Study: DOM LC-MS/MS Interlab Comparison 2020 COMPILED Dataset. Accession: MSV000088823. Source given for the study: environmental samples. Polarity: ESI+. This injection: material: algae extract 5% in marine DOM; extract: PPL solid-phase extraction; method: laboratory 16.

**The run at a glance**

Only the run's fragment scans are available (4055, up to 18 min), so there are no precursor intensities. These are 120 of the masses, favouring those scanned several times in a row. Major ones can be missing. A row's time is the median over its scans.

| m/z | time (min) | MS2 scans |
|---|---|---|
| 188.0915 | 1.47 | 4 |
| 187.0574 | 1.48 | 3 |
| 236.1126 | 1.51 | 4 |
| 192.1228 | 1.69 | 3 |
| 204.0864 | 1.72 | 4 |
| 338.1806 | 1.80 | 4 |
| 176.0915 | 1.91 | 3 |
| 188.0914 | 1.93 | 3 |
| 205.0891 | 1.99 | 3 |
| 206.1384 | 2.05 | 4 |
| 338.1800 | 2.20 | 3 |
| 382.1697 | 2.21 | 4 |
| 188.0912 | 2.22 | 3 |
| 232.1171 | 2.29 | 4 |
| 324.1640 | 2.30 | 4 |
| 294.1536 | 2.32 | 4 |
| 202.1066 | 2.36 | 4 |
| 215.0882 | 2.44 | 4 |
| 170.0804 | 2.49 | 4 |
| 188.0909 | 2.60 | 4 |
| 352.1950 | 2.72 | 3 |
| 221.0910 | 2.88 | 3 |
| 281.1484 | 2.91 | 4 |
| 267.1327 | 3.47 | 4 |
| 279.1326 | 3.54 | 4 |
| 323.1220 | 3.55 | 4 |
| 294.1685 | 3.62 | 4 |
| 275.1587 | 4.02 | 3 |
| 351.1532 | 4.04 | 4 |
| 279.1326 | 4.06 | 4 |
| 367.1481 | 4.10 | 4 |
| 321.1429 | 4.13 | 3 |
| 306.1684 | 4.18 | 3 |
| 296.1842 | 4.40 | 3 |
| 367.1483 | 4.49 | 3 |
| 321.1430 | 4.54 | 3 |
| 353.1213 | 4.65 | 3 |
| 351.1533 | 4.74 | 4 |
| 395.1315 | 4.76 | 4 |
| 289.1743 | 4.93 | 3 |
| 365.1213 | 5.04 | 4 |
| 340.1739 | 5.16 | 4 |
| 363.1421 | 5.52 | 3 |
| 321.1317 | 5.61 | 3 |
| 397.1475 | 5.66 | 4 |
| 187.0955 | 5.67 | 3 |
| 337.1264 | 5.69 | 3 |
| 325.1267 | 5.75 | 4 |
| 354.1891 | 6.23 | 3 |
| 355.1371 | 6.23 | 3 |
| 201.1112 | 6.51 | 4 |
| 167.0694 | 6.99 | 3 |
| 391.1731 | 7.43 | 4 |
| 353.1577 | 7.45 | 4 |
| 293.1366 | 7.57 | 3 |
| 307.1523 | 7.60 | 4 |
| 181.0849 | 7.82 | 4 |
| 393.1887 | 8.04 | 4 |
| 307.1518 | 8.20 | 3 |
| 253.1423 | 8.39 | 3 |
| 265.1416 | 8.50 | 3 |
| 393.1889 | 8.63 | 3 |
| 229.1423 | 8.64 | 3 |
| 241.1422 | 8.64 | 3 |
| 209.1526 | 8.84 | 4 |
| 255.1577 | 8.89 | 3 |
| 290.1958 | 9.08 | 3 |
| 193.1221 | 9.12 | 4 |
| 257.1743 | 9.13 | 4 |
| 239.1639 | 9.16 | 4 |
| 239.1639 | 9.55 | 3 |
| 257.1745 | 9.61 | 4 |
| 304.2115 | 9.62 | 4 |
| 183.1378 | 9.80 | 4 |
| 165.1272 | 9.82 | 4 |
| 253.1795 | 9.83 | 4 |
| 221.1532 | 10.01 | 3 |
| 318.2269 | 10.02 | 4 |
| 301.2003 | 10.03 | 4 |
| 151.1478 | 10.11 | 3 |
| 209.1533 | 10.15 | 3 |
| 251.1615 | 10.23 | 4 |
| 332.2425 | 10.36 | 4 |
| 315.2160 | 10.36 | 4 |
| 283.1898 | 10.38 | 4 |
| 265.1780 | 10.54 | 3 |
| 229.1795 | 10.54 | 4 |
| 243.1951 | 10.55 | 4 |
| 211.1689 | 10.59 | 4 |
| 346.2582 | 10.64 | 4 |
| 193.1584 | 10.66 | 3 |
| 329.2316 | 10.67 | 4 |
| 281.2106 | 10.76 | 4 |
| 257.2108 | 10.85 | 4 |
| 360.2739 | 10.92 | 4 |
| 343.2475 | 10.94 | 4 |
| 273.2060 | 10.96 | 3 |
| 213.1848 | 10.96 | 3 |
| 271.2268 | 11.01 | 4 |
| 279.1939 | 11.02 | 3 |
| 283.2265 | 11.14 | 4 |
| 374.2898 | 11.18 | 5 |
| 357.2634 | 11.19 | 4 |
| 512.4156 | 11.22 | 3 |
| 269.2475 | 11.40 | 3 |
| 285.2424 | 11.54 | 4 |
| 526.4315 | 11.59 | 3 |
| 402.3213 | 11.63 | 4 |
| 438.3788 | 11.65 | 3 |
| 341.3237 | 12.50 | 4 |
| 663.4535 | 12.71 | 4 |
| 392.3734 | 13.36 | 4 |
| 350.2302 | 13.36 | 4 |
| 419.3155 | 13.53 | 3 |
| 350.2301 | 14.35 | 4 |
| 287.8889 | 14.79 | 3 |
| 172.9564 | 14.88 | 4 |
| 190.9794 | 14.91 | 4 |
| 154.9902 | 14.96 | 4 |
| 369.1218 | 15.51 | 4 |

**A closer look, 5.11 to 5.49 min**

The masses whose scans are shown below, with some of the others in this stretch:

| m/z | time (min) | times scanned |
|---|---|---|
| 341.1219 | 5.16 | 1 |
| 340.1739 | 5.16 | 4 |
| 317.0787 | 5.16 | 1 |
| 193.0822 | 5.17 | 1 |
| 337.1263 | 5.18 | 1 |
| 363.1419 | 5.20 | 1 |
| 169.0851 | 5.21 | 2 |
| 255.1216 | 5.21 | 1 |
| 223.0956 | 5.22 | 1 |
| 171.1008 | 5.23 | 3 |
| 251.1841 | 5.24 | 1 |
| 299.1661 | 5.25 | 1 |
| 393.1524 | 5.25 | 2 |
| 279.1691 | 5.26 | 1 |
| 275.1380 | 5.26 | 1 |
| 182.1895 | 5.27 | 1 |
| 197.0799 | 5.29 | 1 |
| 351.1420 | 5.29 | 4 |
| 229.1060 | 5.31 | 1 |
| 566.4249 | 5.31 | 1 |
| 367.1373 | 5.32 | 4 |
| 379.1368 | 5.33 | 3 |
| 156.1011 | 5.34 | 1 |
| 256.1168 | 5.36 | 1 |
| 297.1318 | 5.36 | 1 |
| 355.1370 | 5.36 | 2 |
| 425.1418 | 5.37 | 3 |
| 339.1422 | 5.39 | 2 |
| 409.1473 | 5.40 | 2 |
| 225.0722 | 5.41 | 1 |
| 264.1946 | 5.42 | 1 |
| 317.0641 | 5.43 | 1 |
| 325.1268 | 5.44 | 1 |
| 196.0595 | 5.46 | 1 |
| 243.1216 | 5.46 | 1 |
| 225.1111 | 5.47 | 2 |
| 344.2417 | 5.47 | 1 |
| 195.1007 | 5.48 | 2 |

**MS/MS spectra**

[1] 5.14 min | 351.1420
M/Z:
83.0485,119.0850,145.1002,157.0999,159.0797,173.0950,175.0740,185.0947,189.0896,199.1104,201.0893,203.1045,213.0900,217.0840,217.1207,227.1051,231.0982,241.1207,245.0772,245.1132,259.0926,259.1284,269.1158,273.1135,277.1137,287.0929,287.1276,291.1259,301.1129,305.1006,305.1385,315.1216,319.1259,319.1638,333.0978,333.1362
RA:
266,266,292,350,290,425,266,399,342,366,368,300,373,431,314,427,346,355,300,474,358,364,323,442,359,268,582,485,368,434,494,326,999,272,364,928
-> Reads as calcium adduct ion (CaC18H28O2Cl+). Confidence 0.57.

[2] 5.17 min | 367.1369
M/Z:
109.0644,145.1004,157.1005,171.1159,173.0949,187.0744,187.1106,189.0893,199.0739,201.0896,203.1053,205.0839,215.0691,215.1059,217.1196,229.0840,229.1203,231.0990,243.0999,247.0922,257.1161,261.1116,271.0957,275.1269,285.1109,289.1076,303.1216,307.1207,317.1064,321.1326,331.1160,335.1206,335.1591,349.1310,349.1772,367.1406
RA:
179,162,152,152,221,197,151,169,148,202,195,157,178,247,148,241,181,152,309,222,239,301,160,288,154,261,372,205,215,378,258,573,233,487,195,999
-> C18H23O8+; most likely C18H22O8 as [M+H]+. No structure assigned. Confidence 0.94.
Assigned peaks:
- 109.0644 C7H9O+
- 145.1004 C11H13+
- 157.1005 C12H13+
- 171.1159 C13H15+
- 173.0949 C12H13O+
- 187.0744 C12H11O2+
- 187.1106 C13H15O+
- 189.0893 C12H13O2+
- 199.0739 C13H11O2+
- 201.0896 C13H13O2+
- 203.1053 C13H15O2+
- 215.0691 C13H11O3+
- 215.1059 C14H15O2+
- 229.0840 C14H13O3+
- 229.1203 C15H17O2+
- 243.0999 C15H15O3+
- 257.1161 C16H17O3+
- 261.1116 C15H17O4+
- 271.0957 C16H15O4+
- 275.1269 C16H19O4+ (C2H4O4 lost)
- 285.1109 C17H17O4+
- 289.1076 C16H17O5+ (C2H6O3 lost)
- 303.1216 C17H19O5+ (CH2O2 + H2O lost)
- 321.1326 C17H21O6+ (CH2O2 lost)
- 331.1160 C18H19O6+ (2 H2O lost)
- 367.1406 precursor

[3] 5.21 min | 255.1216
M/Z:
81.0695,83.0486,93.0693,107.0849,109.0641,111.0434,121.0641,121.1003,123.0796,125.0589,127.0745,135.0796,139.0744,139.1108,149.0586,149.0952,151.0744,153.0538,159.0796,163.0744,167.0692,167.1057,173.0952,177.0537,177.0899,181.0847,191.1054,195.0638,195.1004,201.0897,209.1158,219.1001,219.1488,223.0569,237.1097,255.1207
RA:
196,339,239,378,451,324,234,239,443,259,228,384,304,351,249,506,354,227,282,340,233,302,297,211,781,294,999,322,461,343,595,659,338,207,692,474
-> C13H19O5+; most likely C13H18O5 as [M+H]+. No structure assigned. Confidence 0.87.
Assigned peaks:
- 81.0695 C6H9+
- 83.0486 C5H7O+
- 93.0693 C7H9+
- 107.0849 C8H11+
- 109.0641 C7H9O+
- 111.0434 C6H7O2+
- 121.0641 C8H9O+
- 121.1003 C9H13+
- 123.0796 C8H11O+
- 125.0589 C7H9O2+
- 127.0745 C7H11O2+
- 135.0796 C9H11O+
- 139.0744 C8H11O2+
- 139.1108 C9H15O+
- 149.0586 C9H9O2+
- 149.0952 C10H13O+
- 151.0744 C9H11O2+
- 153.0538 C8H9O3+
- 159.0796 C11H11O+
- 163.0744 C10H11O2+ (C3H8O3 lost)
- 167.0692 C9H11O3+ (C4H8O2 lost)
- 167.1057 C10H15O2+ (C3H4O3 lost)
- 173.0952 C12H13O+
- 177.0537 C10H9O3+
- 177.0899 C11H13O2+ (C2H6O3 lost)
- 181.0847 C10H13O3+ (C3H6O2 lost)
- 191.1054 C12H15O2+ (CH2O2 + H2O lost)
- 195.0638 C10H11O4+ (C3H8O lost)
- 195.1004 C11H15O3+ (C2H4O2 lost)
- 201.0897 C13H13O2+ (3 H2O lost)
- 209.1158 C12H17O3+ (CH2O2 lost)
- 219.1001 C13H15O3+ (2 H2O lost)
- 255.1207 precursor

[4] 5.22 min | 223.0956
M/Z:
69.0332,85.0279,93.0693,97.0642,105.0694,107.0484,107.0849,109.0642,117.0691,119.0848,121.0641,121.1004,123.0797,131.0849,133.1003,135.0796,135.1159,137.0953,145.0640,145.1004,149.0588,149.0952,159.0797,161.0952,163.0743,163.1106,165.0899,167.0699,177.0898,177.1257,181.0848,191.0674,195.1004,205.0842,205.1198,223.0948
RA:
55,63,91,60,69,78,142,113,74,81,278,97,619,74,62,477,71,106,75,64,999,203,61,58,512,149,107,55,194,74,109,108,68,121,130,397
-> C10H16NaO4+; most likely C10H16O4 as [M+Na]+. No structure assigned. Confidence 0.86.
Assigned peaks:
- 69.0332 C4H5O+
- 85.0279 C4H5O2+
- 93.0693 C7H9+
- 97.0642 C6H9O+
- 105.0694 C8H9+
- 107.0484 C7H7O+
- 107.0849 C8H11+
- 109.0642 C7H9O+
- 117.0691 C9H9+
- 119.0848 C9H11+
- 121.0641 C8H9O+
- 121.1004 C9H13+
- 123.0797 C8H11O+
- 131.0849 C10H11+
- 135.0796 C9H11O+
- 137.0953 C9H13O+ (CH3NaO3 lost)
- 145.0640 C10H9O+
- 149.0588 C9H9O2+
- 149.0952 C10H13O+
- 163.0743 C10H11O2+
- 165.0899 C10H13O2+
- 167.0699 C9H11O3+
- 181.0848 C10H13O3+
- 191.0674 C9H12NaO3+ (CH4O lost)
- 205.0842 C10H14NaO3+ (H2O lost)
- 223.0948 precursor
Ranked candidates for C10H16O4 [M+Na]+:
- 10% Camphoric acid, CC1(C(=O)O)CCC(C(=O)O)C1(C)C
- 90% none of these

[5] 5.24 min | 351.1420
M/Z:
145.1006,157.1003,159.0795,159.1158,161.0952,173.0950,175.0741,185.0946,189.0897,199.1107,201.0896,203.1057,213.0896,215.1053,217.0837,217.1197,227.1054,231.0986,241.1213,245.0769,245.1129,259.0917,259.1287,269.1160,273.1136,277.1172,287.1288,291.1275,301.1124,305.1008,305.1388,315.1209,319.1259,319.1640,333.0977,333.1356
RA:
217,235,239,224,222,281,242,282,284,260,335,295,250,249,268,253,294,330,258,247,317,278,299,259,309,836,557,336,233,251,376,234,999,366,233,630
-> Losses from the precursor: 2 H2O to 315.1209, C2H6O to 305.1008, C6H10O5 to 189.0897. By mass alone: 159.1158 C12H15+, 157.1003 C12H13+, 145.1006 C11H13+. No formula scored well. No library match.

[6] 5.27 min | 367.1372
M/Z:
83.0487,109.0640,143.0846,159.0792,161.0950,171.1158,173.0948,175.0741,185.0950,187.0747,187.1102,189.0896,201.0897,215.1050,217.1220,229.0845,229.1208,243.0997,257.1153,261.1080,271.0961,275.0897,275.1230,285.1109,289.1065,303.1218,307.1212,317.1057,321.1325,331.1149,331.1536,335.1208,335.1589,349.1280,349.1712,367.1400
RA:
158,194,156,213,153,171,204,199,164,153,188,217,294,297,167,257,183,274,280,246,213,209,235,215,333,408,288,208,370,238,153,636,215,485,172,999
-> C18H23O8+; most likely C18H22O8 as [M+H]+. No structure assigned. Confidence 0.95.
Assigned peaks:
- 83.0487 C5H7O+
- 109.0640 C7H9O+
- 143.0846 C11H11+
- 159.0792 C11H11O+
- 161.0950 C11H13O+
- 171.1158 C13H15+
- 173.0948 C12H13O+
- 175.0741 C11H11O2+
- 185.0950 C13H13O+
- 187.0747 C12H11O2+
- 187.1102 C13H15O+
- 189.0896 C12H13O2+
- 201.0897 C13H13O2+
- 215.1050 C14H15O2+
- 217.1220 C14H17O2+
- 229.0845 C14H13O3+
- 229.1208 C15H17O2+
- 243.0997 C15H15O3+
- 257.1153 C16H17O3+
- 271.0961 C16H15O4+
- 275.0897 C15H15O5+ (C3H8O3 lost)
- 285.1109 C17H17O4+
- 289.1065 C16H17O5+ (C2H6O3 lost)
- 303.1218 C17H19O5+ (CH2O2 + H2O lost)
- 321.1325 C17H21O6+ (CH2O2 lost)
- 331.1149 C18H19O6+ (2 H2O lost)
- 349.1280 C18H21O7+ (H2O lost)
- 367.1400 precursor

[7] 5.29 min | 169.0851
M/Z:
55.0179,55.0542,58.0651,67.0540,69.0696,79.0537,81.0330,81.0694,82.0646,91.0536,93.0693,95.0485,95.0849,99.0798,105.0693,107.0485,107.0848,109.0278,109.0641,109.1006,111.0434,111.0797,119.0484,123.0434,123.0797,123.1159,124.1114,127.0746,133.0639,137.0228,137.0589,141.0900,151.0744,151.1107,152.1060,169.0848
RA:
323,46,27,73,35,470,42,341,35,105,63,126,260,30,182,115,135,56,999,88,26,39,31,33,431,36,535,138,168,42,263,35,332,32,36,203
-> C9H13O3+; most likely C9H12O3 as [M+H]+. No structure assigned. Confidence 0.72.
Assigned peaks:
- 55.0179 C3H3O+
- 55.0542 C4H7+
- 67.0540 C5H7+
- 79.0537 C6H7+ (C3H6O3 lost)
- 81.0330 C5H5O+ (C4H8O2 lost)
- 81.0694 C6H9+ (C3H4O3 lost)
- 91.0536 C7H7+ (C2H6O3 lost)
- 93.0693 C7H9+ (C2H4O3 lost)
- 95.0485 C6H7O+ (C3H6O2 lost)
- 95.0849 C7H11+ (C2H2O3 lost)
- 105.0693 C8H9+ (CH2O2 + H2O lost)
- 107.0485 C7H7O+ (C2H6O2 lost)
- 107.0848 C8H11+ (CH2O3 lost)
- 109.0278 C6H5O2+ (C3H8O lost)
- 109.0641 C7H9O+ (C2H4O2 lost)
- 123.0797 C8H11O+ (CH2O2 lost)
- 127.0746 C7H11O2+ (C2H2O lost)
- 133.0639 C9H9O+ (2 H2O lost)
- 137.0589 C8H9O2+ (CH4O lost)
- 151.0744 C9H11O2+ (H2O lost)
- 169.0848 precursor

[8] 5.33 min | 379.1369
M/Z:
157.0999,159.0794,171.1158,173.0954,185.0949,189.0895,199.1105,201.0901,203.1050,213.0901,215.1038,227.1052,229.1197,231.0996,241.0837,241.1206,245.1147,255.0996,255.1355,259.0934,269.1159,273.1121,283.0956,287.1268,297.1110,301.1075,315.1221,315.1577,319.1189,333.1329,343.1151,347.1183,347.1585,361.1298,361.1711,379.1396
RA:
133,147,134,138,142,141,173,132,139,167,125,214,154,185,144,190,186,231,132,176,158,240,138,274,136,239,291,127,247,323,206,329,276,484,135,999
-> C19H23O8+; most likely C19H22O8 as [M+H]+. No structure assigned. Confidence 0.88.
Assigned peaks:
- 157.0999 C12H13+
- 159.0794 C11H11O+
- 171.1158 C13H15+
- 173.0954 C12H13O+
- 185.0949 C13H13O+
- 189.0895 C12H13O2+
- 199.1105 C14H15O+
- 201.0901 C13H13O2+
- 203.1050 C13H15O2+
- 213.0901 C14H13O2+
- 227.1052 C15H15O2+
- 231.0996 C14H15O3+
- 241.0837 C15H13O3+
- 241.1206 C16H17O2+
- 255.0996 C16H15O3+
- 269.1159 C17H17O3+
- 273.1121 C16H17O4+
- 283.0956 C17H15O4+
- 287.1268 C17H19O4+ (C2H4O4 lost)
- 297.1110 C18H17O4+
- 301.1075 C17H17O5+ (C2H6O3 lost)
- 315.1221 C18H19O5+ (CH2O2 + H2O lost)
- 319.1189 C17H19O6+ (C2H4O2 lost)
- 333.1329 C18H21O6+ (CH2O2 lost)
- 343.1151 C19H19O6+ (2 H2O lost)
- 379.1396 precursor

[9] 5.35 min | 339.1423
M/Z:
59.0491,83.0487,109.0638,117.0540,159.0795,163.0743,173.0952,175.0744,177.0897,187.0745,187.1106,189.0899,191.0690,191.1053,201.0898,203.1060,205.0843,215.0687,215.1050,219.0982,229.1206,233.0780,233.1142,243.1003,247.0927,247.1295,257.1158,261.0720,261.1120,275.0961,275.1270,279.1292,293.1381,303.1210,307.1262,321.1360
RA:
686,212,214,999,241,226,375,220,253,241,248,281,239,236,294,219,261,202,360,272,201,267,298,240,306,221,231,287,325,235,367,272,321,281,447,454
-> Losses from the precursor: 2 H2O to 303.1210, CH2O2 to 293.1381, CH2O2 + H2O to 275.1270, C6H10O5 to 177.0897. By mass alone: 117.0540 C5H9O3+, 59.0491 C3H7O+. No formula scored well. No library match.

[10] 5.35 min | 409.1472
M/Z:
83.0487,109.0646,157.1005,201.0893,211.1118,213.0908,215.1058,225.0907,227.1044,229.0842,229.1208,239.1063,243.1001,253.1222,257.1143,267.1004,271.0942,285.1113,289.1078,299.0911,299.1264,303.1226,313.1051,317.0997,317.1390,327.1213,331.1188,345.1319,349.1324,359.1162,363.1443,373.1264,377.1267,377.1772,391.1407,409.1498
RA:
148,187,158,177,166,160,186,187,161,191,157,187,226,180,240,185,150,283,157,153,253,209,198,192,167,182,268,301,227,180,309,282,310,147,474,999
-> C20H25O9+; most likely C20H24O9 as [M+H]+. No structure assigned. Confidence 0.88.
Assigned peaks:
- 83.0487 C5H7O+
- 109.0646 C7H9O+
- 157.1005 C12H13+
- 201.0893 C13H13O2+
- 211.1118 C15H15O+
- 213.0908 C14H13O2+
- 215.1058 C14H15O2+
- 225.0907 C15H13O2+
- 229.0842 C14H13O3+
- 229.1208 C15H17O2+
- 239.1063 C16H15O2+
- 243.1001 C15H15O3+
- 253.1222 C17H17O2+
- 267.1004 C17H15O3+
- 271.0942 C16H15O4+
- 285.1113 C17H17O4+
- 289.1078 C16H17O5+
- 299.0911 C17H15O5+
- 299.1264 C18H19O4+
- 303.1226 C17H19O5+
- 313.1051 C18H17O5+
- 317.0997 C17H17O6+ (C3H8O3 lost)
- 317.1390 C18H21O5+ (C2H4O4 lost)
- 327.1213 C19H19O5+
- 331.1188 C18H19O6+ (C2H6O3 lost)
- 345.1319 C19H21O6+ (CH2O2 + H2O lost)
- 363.1443 C19H23O7+ (CH2O2 lost)
- 373.1264 C20H21O7+ (2 H2O lost)
- 409.1498 precursor

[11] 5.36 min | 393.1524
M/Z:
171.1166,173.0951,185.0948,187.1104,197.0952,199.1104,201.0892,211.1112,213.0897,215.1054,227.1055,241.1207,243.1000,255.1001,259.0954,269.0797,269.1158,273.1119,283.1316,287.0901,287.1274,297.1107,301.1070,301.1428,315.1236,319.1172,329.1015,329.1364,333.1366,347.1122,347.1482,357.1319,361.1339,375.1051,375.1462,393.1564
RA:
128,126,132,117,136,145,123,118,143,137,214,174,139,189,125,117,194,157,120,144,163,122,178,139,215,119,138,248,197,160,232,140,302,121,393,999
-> C20H25O8+; most likely C20H24O8 as [M+H]+. No structure assigned. Confidence 0.89.
Assigned peaks:
- 171.1166 C13H15+
- 173.0951 C12H13O+
- 185.0948 C13H13O+
- 187.1104 C13H15O+
- 197.0952 C14H13O+
- 199.1104 C14H15O+
- 201.0892 C13H13O2+
- 211.1112 C15H15O+
- 213.0897 C14H13O2+
- 215.1054 C14H15O2+
- 227.1055 C15H15O2+
- 241.1207 C16H17O2+
- 243.1000 C15H15O3+
- 255.1001 C16H15O3+
- 259.0954 C15H15O4+
- 269.1158 C17H17O3+
- 273.1119 C16H17O4+
- 283.1316 C18H19O3+
- 287.0901 C16H15O5+
- 287.1274 C17H19O4+
- 297.1107 C18H17O4+
- 301.1070 C17H17O5+ (C3H8O3 lost)
- 301.1428 C18H21O4+ (C2H4O4 lost)
- 315.1236 C18H19O5+ (C2H6O3 lost)
- 319.1172 C17H19O6+ (C3H6O2 lost)
- 329.1015 C18H17O6+
- 329.1364 C19H21O5+ (CH2O2 + H2O lost)
- 347.1122 C18H19O7+ (C2H6O lost)
- 347.1482 C19H23O6+ (CH2O2 lost)
- 357.1319 C20H21O6+ (2 H2O lost)
- 393.1564 precursor

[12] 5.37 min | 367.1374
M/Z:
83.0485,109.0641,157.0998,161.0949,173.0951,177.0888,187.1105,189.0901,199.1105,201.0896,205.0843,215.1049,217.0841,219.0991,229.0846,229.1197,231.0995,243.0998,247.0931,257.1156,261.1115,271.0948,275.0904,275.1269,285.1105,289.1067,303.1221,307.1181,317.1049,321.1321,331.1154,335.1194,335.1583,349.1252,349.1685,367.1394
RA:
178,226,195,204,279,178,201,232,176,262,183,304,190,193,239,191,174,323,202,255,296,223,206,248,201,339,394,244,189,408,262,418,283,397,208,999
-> C18H23O8+; most likely C18H22O8 as [M+H]+. No structure assigned. Confidence 0.93.
Assigned peaks:
- 83.0485 C5H7O+
- 109.0641 C7H9O+
- 157.0998 C12H13+
- 161.0949 C11H13O+
- 173.0951 C12H13O+
- 187.1105 C13H15O+
- 189.0901 C12H13O2+
- 199.1105 C14H15O+
- 201.0896 C13H13O2+
- 205.0843 C12H13O3+
- 215.1049 C14H15O2+
- 217.0841 C13H13O3+
- 229.0846 C14H13O3+
- 231.0995 C14H15O3+
- 243.0998 C15H15O3+
- 257.1156 C16H17O3+
- 261.1115 C15H17O4+
- 271.0948 C16H15O4+
- 275.0904 C15H15O5+ (C3H8O3 lost)
- 275.1269 C16H19O4+ (C2H4O4 lost)
- 285.1105 C17H17O4+
- 289.1067 C16H17O5+ (C2H6O3 lost)
- 303.1221 C17H19O5+ (CH2O2 + H2O lost)
- 307.1181 C16H19O6+ (C2H4O2 lost)
- 321.1321 C17H21O6+ (CH2O2 lost)
- 331.1154 C18H19O6+ (2 H2O lost)
- 349.1252 C18H21O7+ (H2O lost)
- 367.1394 precursor

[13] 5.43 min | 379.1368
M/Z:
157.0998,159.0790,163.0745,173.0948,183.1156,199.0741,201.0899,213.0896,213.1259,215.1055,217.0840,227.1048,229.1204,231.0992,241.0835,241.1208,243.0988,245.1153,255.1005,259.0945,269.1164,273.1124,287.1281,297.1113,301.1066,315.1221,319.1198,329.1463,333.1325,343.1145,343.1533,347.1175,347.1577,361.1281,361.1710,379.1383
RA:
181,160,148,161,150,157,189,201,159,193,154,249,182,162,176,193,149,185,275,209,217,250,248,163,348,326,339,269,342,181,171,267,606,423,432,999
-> Best ion formula, uncertain: C19H23O8+. Confidence 0.67.
Assigned peaks:
- 157.0998 C12H13+
- 159.0790 C11H11O+
- 163.0745 C10H11O2+
- 173.0948 C12H13O+
- 183.1156 C14H15+
- 199.0741 C13H11O2+
- 201.0899 C13H13O2+
- 213.0896 C14H13O2+
- 213.1259 C15H17O+
- 215.1055 C14H15O2+
- 217.0840 C13H13O3+
- 227.1048 C15H15O2+
- 229.1204 C15H17O2+
- 241.1208 C16H17O2+
- 245.1153 C15H17O3+
- 255.1005 C16H15O3+
- 259.0945 C15H15O4+
- 269.1164 C17H17O3+
- 273.1124 C16H17O4+
- 287.1281 C17H19O4+ (C2H4O4 lost)
- 297.1113 C18H17O4+
- 301.1066 C17H17O5+ (C2H6O3 lost)
- 315.1221 C18H19O5+ (CH2O2 + H2O lost)
- 333.1325 C18H21O6+ (CH2O2 lost)
- 343.1145 C19H19O6+ (2 H2O lost)
- 361.1281 C19H21O7+ (H2O lost)
- 379.1383 precursor

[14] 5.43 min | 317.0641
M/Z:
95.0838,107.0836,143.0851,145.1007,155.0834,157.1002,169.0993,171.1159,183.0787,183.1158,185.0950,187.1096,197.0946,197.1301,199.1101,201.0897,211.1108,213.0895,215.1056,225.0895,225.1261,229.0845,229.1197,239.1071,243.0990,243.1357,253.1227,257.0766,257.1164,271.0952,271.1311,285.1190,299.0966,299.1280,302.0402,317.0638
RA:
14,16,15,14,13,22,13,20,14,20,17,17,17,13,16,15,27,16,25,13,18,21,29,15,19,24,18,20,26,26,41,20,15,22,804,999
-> Ion formula C16H13O7+; adduct and structure open. Confidence 0.99.
Assigned peaks:
- 302.0402 C15H10O7+•
- 317.0638 precursor

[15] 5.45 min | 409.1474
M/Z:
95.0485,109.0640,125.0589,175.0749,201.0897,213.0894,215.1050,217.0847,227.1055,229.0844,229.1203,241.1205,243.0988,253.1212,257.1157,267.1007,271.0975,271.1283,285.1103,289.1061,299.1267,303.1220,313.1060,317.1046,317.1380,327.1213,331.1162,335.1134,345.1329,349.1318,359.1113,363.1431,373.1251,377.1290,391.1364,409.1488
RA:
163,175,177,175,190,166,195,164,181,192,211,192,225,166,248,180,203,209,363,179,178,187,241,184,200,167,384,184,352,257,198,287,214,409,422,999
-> C20H25O9+; most likely C20H24O9 as [M+H]+. No structure assigned. Confidence 0.88.
Assigned peaks:
- 95.0485 C6H7O+
- 109.0640 C7H9O+
- 125.0589 C7H9O2+
- 175.0749 C11H11O2+
- 201.0897 C13H13O2+
- 213.0894 C14H13O2+
- 215.1050 C14H15O2+
- 217.0847 C13H13O3+
- 227.1055 C15H15O2+
- 229.0844 C14H13O3+
- 229.1203 C15H17O2+
- 241.1205 C16H17O2+
- 253.1212 C17H17O2+
- 257.1157 C16H17O3+
- 267.1007 C17H15O3+
- 271.0975 C16H15O4+
- 285.1103 C17H17O4+
- 289.1061 C16H17O5+
- 299.1267 C18H19O4+
- 303.1220 C17H19O5+
- 313.1060 C18H17O5+
- 317.1380 C18H21O5+ (C2H4O4 lost)
- 327.1213 C19H19O5+
- 331.1162 C18H19O6+ (C2H6O3 lost)
- 335.1134 C17H19O7+ (C3H6O2 lost)
- 345.1329 C19H21O6+ (CH2O2 + H2O lost)
- 359.1113 C19H19O7+
- 363.1431 C19H23O7+ (CH2O2 lost)
- 373.1251 C20H21O7+ (2 H2O lost)
- 391.1364 C20H23O8+ (H2O lost)
- 409.1488 precursor

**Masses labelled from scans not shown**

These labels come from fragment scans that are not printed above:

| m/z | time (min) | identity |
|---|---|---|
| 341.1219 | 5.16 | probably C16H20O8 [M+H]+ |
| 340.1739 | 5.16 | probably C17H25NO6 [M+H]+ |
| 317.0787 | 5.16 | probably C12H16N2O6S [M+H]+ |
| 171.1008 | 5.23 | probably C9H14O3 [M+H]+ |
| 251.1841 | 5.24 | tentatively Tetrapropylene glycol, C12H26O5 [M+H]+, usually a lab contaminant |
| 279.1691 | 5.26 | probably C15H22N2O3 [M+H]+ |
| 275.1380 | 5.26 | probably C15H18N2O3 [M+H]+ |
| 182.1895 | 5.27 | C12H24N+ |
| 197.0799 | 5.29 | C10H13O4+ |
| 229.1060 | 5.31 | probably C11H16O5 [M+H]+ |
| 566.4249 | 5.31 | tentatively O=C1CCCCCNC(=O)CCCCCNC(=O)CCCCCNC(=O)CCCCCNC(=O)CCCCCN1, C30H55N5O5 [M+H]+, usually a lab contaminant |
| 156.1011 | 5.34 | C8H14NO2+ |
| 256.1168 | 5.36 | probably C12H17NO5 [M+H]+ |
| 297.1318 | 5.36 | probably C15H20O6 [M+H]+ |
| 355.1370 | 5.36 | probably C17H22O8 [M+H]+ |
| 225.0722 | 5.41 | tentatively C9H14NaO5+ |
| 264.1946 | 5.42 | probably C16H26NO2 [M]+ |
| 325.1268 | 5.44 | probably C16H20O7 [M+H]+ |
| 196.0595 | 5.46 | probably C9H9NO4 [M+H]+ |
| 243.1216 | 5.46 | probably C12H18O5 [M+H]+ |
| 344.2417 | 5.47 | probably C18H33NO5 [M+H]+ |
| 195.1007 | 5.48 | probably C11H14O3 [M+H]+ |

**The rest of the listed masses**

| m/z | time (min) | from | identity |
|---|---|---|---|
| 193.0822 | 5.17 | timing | probably [M+Na]+ of the molecule that gives 171.1008 (C9H14O3) |
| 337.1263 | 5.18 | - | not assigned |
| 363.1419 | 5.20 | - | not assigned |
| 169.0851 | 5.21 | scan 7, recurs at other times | probably C9H12O3 [M+H]+ (perhaps background, or a peak's tail) |
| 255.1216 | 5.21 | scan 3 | probably C13H18O5 [M+H]+ |
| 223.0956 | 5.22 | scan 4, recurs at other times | probably C10H16O4 [M+Na]+ (perhaps background, or a peak's tail) |
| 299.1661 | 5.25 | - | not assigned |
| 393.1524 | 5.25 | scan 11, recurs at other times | probably C20H24O8 [M+H]+ (perhaps background, or a peak's tail) |
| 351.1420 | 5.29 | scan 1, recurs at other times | probably a calcium adduct ion (perhaps background, or a peak's tail) |
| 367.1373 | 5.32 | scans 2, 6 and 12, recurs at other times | probably C18H22O8 [M+H]+ (perhaps background, or a peak's tail) |
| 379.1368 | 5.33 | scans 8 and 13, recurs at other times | probably C19H22O8 [M+H]+ (perhaps background, or a peak's tail) |
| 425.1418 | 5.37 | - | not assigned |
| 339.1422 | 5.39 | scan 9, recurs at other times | not assigned (perhaps background, or a peak's tail) |
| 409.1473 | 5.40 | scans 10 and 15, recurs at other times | probably C20H24O9 [M+H]+ (perhaps background, or a peak's tail) |
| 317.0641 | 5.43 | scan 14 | C16H13O7+ |
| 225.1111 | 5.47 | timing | probably [M+H-H2O]+ of the molecule that gives 243.1216 (C12H18O5) |

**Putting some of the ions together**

- At 5.23 min, 2 masses probably come from one molecule, C9H14O3: 171.1008 [M+H]+ and 193.0822 [M+Na]+.
- At 5.46 min, 2 masses probably come from one molecule, C12H18O5: 243.1216 [M+H]+ and 225.1111 [M+H-H2O]+.